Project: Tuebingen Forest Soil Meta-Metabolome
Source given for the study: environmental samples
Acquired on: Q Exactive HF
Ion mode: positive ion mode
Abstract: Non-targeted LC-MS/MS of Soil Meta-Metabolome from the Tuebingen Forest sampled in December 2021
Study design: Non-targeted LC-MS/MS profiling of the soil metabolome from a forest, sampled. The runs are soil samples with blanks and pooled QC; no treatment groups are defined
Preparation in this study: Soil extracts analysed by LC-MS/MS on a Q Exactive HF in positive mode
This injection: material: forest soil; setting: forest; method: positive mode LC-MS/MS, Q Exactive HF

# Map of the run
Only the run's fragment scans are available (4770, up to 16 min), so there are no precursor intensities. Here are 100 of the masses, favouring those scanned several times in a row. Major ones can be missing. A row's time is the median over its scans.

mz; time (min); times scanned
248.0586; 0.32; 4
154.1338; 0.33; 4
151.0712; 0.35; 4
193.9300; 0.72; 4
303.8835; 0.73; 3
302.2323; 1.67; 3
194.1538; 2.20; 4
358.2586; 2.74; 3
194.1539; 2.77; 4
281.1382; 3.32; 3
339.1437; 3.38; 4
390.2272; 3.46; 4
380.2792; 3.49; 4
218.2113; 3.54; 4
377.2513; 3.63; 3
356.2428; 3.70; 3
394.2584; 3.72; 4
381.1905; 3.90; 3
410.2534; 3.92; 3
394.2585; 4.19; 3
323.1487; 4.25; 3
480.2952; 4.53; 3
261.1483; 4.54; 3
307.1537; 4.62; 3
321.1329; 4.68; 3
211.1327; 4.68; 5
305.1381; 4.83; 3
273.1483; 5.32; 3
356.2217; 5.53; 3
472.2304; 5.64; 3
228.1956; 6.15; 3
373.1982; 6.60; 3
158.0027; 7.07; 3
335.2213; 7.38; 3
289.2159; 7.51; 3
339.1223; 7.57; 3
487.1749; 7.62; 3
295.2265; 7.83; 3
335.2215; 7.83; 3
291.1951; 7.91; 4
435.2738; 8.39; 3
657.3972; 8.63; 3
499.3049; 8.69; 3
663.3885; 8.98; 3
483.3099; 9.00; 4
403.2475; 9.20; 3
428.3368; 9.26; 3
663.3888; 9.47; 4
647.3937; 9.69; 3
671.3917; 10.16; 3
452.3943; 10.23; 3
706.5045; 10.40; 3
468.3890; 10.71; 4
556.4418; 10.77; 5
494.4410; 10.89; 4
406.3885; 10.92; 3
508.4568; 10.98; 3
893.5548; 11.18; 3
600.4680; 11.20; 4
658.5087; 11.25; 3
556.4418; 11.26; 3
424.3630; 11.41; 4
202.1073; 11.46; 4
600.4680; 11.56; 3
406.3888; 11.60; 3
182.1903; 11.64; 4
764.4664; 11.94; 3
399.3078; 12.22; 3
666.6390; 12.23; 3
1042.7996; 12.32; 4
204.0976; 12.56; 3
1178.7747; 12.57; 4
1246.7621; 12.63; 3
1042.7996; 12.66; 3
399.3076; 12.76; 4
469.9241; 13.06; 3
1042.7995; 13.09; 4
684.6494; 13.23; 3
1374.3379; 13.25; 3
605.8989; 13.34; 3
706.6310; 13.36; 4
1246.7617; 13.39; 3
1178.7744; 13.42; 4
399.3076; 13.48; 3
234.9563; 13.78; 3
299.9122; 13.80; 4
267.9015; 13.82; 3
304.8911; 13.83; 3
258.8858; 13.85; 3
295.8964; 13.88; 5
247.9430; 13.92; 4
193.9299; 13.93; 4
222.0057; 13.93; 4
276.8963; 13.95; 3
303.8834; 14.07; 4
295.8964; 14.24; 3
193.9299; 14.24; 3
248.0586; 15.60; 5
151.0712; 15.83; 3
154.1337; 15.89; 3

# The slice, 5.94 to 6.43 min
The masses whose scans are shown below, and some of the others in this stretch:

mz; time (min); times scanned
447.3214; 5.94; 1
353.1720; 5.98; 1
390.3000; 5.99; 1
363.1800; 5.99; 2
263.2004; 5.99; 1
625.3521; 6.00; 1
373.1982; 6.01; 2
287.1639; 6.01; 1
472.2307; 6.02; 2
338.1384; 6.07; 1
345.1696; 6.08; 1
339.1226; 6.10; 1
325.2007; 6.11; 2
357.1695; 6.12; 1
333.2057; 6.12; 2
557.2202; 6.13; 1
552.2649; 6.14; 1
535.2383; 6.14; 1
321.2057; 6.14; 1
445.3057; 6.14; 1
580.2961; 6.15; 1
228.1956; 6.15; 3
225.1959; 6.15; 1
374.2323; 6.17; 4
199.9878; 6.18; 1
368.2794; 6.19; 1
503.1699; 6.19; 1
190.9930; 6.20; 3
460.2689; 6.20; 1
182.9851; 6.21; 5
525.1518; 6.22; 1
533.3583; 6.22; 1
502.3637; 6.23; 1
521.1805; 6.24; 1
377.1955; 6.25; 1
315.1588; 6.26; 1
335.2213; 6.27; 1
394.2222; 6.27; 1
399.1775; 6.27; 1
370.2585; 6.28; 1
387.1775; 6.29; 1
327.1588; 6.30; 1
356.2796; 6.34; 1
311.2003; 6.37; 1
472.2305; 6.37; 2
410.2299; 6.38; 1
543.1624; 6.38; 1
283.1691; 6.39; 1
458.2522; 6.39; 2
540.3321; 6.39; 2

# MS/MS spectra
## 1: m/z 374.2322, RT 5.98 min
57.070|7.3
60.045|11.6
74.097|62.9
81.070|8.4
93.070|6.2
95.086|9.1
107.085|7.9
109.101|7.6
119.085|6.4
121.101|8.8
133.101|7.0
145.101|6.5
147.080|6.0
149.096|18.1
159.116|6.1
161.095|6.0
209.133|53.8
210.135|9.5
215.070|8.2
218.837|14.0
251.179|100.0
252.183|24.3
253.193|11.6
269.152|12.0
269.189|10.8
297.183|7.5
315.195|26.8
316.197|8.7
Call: Ion formula C22H32NO4+; adduct and structure open.
Annotated peaks:
  57.070 C4H9+
  81.070 C6H9+
  93.070 C7H9+
  95.086 C7H11+
  107.085 C8H11+
  109.101 C8H13+
  119.085 C9H11+
  147.080 C10H11O+
  209.133 C16H17+
  215.070 C13H11O3+
  251.179 C19H23+
  315.195 C20H27O3+

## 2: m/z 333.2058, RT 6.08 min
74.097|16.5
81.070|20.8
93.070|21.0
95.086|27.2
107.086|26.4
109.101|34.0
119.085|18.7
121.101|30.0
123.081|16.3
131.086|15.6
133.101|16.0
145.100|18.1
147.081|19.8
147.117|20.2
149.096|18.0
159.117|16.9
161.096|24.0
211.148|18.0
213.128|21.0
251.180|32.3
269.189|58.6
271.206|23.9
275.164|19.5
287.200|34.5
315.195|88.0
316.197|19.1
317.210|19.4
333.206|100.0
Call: Ion C20H29O4+, likely [M+H]+ of C20H28O4; structure open.
Candidates for C20H28O4 [M+H]+, with the chance of each:
  C=C1C(=O)C23CCC4C(C)(C(=O)O)CCCC4(C)C2CCC1(O)C3 0.06
  CC(C)(O)c1ccc2c(c1)C(O)CC1C(C)(C(=O)O)CCCC21C 0.06
  9-Hydroxy-15-oxokaur-16-en-19-oic acid, C=C1C(=O)C23CCC4C(C)(C(=O)O)CCCC4(C)C2(O)CCC1C3 0.06
  C=C1C(=O)C23CCC4C(C)(C(=O)O)CCCC4(C)C2C(O)CC1C3 0.04
  CC1(C(=O)O)CCCC2(C)C3CCC4(O)CC3(C=C4C=O)CCC12 0.03
  other 0.75
Annotated peaks:
  81.070 C6H9+
  93.070 C7H9+
  95.086 C7H11+
  107.086 C8H11+
  109.101 C8H13+
  119.085 C9H11+
  123.081 C8H11O+
  147.081 C10H11O+
  161.096 C11H13O+
  211.148 C16H19+
  213.128 C15H17O+
  251.180 C19H23+
  269.189 C19H25O+
  271.206 C19H27O+
  275.164 C17H23O3+
  287.200 C19H27O2+
  315.195 C20H27O3+
  333.206 C20H29O4+ (precursor)

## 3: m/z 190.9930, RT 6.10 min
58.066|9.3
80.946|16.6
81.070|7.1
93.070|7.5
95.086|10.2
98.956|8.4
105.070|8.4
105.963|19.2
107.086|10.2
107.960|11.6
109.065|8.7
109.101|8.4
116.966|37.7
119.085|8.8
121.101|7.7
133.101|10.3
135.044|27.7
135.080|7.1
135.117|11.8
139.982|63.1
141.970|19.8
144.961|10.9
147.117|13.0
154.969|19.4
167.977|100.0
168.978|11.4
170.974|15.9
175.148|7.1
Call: Likely inorganic or metal-containing ion.

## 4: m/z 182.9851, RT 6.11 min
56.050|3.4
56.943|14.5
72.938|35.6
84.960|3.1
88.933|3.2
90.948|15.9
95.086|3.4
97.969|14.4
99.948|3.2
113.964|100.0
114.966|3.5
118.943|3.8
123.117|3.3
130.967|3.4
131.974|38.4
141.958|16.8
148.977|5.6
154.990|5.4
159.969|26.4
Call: Likely inorganic or metal-containing ion.

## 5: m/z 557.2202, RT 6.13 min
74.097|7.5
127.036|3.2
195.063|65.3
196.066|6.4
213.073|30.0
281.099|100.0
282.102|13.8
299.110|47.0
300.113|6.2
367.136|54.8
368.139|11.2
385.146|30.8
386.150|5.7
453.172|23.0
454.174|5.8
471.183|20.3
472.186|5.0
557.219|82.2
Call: [M+Na]+ of C24H38O13, probably CC(O)CC(=O)OC(C)CC(=O)OC(C)CC(=O)OC(C)CC(=O)OC(C)CC(=O)OC(C)CC(=O)O. Likely class: Carboxylic acids and derivatives.
Candidates for C24H38O13 [M+Na]+, with the chance of each:
  CC(O)CC(=O)OC(C)CC(=O)OC(C)CC(=O)OC(C)CC(=O)OC(C)CC(=O)OC(C)CC(=O)O 0.79
  other 0.21
Annotated peaks:
  195.063 C8H12NaO4+
  213.073 C8H14NaO5+
  281.099 C12H18NaO6+
  299.110 C12H20NaO7+
  367.136 C16H24NaO8+
  385.146 C16H26NaO9+
  453.172 C20H30NaO10+
  471.183 C20H32NaO11+
  557.219 C24H38NaO13+ (precursor)

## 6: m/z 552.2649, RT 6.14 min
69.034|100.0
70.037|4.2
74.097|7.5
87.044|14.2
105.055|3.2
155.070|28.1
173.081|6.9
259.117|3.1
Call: Elutes with scan 5, and together they fit one molecule, C24H38O13, as [M+Na]+ there and [M+NH4]+ here. [M+NH4]+ of C24H38O13, probably CC(O)CC(=O)OC(C)CC(=O)OC(C)CC(=O)OC(C)CC(=O)OC(C)CC(=O)OC(C)CC(=O)O. Likely class: Carboxylic acids and derivatives.
Candidates for C24H38O13 [M+NH4]+, with the chance of each:
  CC(O)CC(=O)OC(C)CC(=O)OC(C)CC(=O)OC(C)CC(=O)OC(C)CC(=O)OC(C)CC(=O)O 0.79
  other 0.21
Annotated peaks:
  69.034 C4H5O+
  87.044 C4H7O2+
  155.070 C8H11O3+
  173.081 C8H13O4+

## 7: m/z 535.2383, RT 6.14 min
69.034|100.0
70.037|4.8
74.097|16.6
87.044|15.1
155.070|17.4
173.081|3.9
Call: Elutes with scan 5, and the two masses fit one molecule, C24H38O13, as [M+Na]+ there and [M+H]+ here. [M+H]+ of C24H38O13, probably CC(O)CC(=O)OC(C)CC(=O)OC(C)CC(=O)OC(C)CC(=O)OC(C)CC(=O)OC(C)CC(=O)O.
Candidates for C24H38O13 [M+H]+, with the chance of each:
  CC(O)CC(=O)OC(C)CC(=O)OC(C)CC(=O)OC(C)CC(=O)OC(C)CC(=O)OC(C)CC(=O)O 0.73
  other 0.27
Annotated peaks:
  69.034 C4H5O+
  87.044 C4H7O2+
  155.070 C8H11O3+

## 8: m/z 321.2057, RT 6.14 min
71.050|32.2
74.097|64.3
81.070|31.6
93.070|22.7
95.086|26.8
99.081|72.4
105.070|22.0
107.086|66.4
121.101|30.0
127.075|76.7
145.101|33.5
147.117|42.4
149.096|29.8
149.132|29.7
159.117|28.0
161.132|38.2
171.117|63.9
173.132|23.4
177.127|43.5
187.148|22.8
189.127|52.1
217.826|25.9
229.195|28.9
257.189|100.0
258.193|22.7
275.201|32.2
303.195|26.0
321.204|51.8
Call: Losses from the precursor: H2O to 303.195, CH2O2 to 275.201, CH2O2 + H2O to 257.189. By mass alone: 149.132 C11H17+, 127.075 C7H11O2+, 107.086 C8H11+, 105.070 C8H9+, 99.081 C6H11O+, 95.086 C7H11+, 93.070 C7H9+, 81.070 C6H9+, 74.097 C4H12N+, 71.050 C4H7O+.

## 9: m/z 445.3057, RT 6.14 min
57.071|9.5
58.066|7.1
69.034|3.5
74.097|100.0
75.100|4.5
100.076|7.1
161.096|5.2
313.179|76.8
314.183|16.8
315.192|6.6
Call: Ion formula probably C26H41N2O4+. Another ion of the same compound would help confirm this.
Annotated peaks:
  57.071 C4H9+
  58.066 C3H8N+
  74.097 C4H12N+
  100.076 C5H10NO+
  161.096 C11H13O+
  313.179 C20H25O3+

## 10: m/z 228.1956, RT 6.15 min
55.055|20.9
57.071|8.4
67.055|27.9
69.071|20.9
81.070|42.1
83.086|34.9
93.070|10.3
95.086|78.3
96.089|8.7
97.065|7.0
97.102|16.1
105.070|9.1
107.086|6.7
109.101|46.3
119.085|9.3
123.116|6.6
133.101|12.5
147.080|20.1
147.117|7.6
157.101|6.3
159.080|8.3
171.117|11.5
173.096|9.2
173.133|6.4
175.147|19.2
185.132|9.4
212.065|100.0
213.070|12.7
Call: Ion formula C13H26NO2+; adduct and structure open.
Annotated peaks:
  55.055 C4H7+
  57.071 C4H9+
  67.055 C5H7+
  69.071 C5H9+
  81.070 C6H9+
  83.086 C6H11+
  93.070 C7H9+
  95.086 C7H11+
  97.065 C6H9O+
  97.102 C7H13+
  105.070 C8H9+
  107.086 C8H11+
  109.101 C8H13+
  119.085 C9H11+
  123.116 C9H15+
  175.147 C13H19+

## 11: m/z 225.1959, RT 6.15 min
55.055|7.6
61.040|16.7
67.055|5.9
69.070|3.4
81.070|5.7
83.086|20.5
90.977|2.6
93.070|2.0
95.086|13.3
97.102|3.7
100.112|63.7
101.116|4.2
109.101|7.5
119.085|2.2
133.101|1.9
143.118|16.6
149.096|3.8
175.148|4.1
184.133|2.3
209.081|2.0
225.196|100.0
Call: C13H24N2O, seen as [M+H]+; assigned to Dicyclohexylurea, O=C(NC1CCCCC1)NC1CCCCC1. Likely class: Organic carbonic acids and derivatives.
Candidates for C13H24N2O [M+H]+, with the chance of each:
  Dicyclohexylurea, O=C(NC1CCCCC1)NC1CCCCC1 0.94
  other 0.06
Annotated peaks:
  55.055 C4H7+
  67.055 C5H7+
  69.070 C5H9+
  81.070 C6H9+
  83.086 C6H11+ (*C1CCCCC1)
  95.086 C7H11+
  97.102 C7H13+
  100.112 C6H14N+ (*NC1CCCCC1)
  109.101 C8H13+
  143.118 C7H15N2O+ (*NC(=O)NC1CCCCC1)
  225.196 C13H25N2O+ (precursor)

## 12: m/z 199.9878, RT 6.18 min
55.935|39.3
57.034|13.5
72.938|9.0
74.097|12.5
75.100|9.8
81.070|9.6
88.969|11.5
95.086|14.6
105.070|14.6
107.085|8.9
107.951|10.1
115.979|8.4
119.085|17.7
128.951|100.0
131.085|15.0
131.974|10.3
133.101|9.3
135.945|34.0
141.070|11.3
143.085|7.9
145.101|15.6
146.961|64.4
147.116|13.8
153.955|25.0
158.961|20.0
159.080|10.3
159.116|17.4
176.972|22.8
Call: Likely inorganic or metal-containing ion.

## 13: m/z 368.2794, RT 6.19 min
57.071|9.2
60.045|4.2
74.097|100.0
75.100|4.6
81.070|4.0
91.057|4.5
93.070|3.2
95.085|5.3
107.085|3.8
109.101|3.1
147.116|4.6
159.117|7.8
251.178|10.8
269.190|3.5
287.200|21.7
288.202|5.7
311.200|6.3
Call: Ion formula C21H38NO4+; adduct and structure open.
Annotated peaks:
  57.071 C4H9+
  95.085 C7H11+
  287.200 C19H27O2+

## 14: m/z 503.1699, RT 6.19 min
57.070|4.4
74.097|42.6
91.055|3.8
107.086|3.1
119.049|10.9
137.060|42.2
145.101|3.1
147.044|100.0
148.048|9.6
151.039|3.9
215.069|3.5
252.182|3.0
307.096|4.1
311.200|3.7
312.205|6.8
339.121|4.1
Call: Ion C29H27O8+, likely [M+H]+ of C29H26O8; structure open.
Candidates for C29H26O8 [M+H]+, with the chance of each:
  COc1cc(C2Oc3c(OC)cc(C=CC=O)cc3C2COC(=O)C=Cc2ccc(O)cc2)ccc1O 0.47
  other 0.53
Annotated peaks:
  57.070 C4H9+
  119.049 C8H7O+
  137.060 C8H9O2+
  147.044 C9H7O2+
  307.096 C19H15O4+

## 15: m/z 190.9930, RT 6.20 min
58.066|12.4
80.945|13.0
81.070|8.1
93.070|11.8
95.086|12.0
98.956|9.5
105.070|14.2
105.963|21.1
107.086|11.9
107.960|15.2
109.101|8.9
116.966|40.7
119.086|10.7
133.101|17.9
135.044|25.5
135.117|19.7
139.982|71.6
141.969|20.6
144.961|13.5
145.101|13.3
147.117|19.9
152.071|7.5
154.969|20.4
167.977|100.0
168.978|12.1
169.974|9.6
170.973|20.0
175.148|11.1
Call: Likely inorganic or metal-containing ion.

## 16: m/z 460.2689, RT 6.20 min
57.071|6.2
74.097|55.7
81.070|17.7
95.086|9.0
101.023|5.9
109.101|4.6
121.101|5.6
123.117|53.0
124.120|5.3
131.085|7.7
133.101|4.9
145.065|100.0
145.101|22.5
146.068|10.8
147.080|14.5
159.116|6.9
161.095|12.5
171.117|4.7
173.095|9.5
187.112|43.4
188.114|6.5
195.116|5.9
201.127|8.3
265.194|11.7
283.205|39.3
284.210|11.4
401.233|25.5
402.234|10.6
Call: Ion formula probably C26H38NO6+.
Annotated peaks:
  57.071 C4H9+
  74.097 C4H12N+
  81.070 C6H9+
  95.086 C7H11+
  101.023 C4H5O3+
  109.101 C8H13+
  123.117 C9H15+
  145.065 C10H9O+
  147.080 C10H11O+
  161.095 C11H13O+
  173.095 C12H13O+
  187.112 C13H15O+
  195.116 C15H15+
  201.127 C14H17O+
  283.205 C20H27O+
  401.233 C24H33O5+

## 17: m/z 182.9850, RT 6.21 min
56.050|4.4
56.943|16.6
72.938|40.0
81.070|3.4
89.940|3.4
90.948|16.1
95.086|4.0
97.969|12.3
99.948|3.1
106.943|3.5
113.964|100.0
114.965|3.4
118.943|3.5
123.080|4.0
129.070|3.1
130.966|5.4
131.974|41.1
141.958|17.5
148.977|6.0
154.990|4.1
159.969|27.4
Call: Likely inorganic or metal-containing ion.

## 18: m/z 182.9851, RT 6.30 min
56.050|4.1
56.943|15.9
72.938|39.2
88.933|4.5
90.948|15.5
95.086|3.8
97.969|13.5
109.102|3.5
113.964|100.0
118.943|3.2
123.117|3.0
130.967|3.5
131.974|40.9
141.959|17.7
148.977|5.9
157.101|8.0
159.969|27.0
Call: Likely inorganic or metal-containing ion.

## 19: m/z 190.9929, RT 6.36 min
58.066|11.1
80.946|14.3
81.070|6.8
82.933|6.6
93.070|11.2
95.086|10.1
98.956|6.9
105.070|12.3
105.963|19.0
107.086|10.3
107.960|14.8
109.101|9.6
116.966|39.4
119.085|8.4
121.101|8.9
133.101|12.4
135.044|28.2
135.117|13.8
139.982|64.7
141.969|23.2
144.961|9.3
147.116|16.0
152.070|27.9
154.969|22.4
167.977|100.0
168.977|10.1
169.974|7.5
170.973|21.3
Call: Likely inorganic or metal-containing ion.

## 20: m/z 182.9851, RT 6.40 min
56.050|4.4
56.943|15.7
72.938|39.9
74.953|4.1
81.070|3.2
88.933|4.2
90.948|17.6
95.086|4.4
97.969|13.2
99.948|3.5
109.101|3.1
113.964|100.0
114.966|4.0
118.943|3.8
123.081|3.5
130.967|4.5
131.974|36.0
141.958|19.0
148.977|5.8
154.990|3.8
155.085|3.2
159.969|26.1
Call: Likely inorganic or metal-containing ion.

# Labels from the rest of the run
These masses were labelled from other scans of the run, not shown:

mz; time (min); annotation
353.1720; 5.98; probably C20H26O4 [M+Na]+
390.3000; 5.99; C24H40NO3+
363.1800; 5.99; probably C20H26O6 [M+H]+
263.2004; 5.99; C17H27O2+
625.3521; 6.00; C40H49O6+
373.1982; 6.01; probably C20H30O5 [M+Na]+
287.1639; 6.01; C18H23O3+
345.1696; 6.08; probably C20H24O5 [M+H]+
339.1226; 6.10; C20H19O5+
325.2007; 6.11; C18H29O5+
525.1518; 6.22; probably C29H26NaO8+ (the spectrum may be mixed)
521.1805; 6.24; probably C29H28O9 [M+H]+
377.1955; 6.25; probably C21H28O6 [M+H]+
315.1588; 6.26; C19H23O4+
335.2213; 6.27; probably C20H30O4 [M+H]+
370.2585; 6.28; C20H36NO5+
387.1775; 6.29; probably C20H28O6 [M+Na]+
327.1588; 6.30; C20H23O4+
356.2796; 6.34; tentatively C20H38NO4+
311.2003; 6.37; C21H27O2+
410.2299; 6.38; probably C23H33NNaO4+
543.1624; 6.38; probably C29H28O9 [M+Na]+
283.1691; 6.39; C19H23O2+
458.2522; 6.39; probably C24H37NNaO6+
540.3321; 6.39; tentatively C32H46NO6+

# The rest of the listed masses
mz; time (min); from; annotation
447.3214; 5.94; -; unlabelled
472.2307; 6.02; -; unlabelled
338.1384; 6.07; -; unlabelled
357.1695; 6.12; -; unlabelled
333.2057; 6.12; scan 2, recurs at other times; probably C20H28O4 [M+H]+ (perhaps background, or a peak's tail)
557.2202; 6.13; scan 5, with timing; probably [M+Na]+ of the molecule that gives 535.2383 (C24H38O13), usually a lab contaminant
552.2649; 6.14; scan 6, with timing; probably [M+NH4]+ of the molecule that gives 535.2383 (C24H38O13), usually a lab contaminant
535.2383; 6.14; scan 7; likely CC(O)CC(=O)OC(C)CC(=O)OC(C)CC(=O)OC(C)CC(=O)OC(C)CC(=O)OC(C)CC(=O)O, C24H38O13 [M+H]+, usually a lab contaminant
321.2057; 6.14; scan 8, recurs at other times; unlabelled (perhaps background, or a peak's tail)
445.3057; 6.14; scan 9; tentatively C26H41N2O4+
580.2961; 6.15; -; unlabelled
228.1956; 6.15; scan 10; C13H26NO2+
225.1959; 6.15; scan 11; Dicyclohexylurea, C13H24N2O [M+H]+, usually a lab contaminant
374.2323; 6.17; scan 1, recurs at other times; C22H32NO4+ (perhaps background, or a peak's tail)
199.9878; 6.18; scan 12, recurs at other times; probably an inorganic or metal-containing ion (perhaps background, or a peak's tail)
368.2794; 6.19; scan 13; C21H38NO4+
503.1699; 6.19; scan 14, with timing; probably [M+H-H2O]+ of the molecule that gives 521.1805 (C29H28O9)
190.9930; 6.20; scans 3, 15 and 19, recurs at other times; probably an inorganic or metal-containing ion (perhaps background, or a peak's tail)
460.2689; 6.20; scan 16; tentatively C26H38NO6+
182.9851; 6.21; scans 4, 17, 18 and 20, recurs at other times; probably an inorganic or metal-containing ion (perhaps background, or a peak's tail)
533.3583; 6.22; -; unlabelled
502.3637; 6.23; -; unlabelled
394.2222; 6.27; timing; probably [M+NH4]+ of the molecule that gives 377.1955 (C21H28O6)
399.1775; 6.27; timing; probably [M+Na]+ of the molecule that gives 377.1955 (C21H28O6)
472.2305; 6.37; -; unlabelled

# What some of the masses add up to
- At 6.14 min, 3 masses probably come from one molecule, likely CC(O)CC(=O)OC(C)CC(=O)OC(C)CC(=O)OC(C)CC(=O)OC(C)CC(=O)OC(C)CC(=O)O (C24H38O13), usually a lab contaminant: 535.2383 [M+H]+, 557.2202 [M+Na]+ and 552.2649 [M+NH4]+.
- At 6.24 min, 2 masses probably come from one molecule, C29H28O9: 521.1805 [M+H]+ and 503.1699 [M+H-H2O]+.
- At 6.25 min, 3 masses probably come from one molecule, C21H28O6: 377.1955 [M+H]+, 399.1775 [M+Na]+ and 394.2222 [M+NH4]+.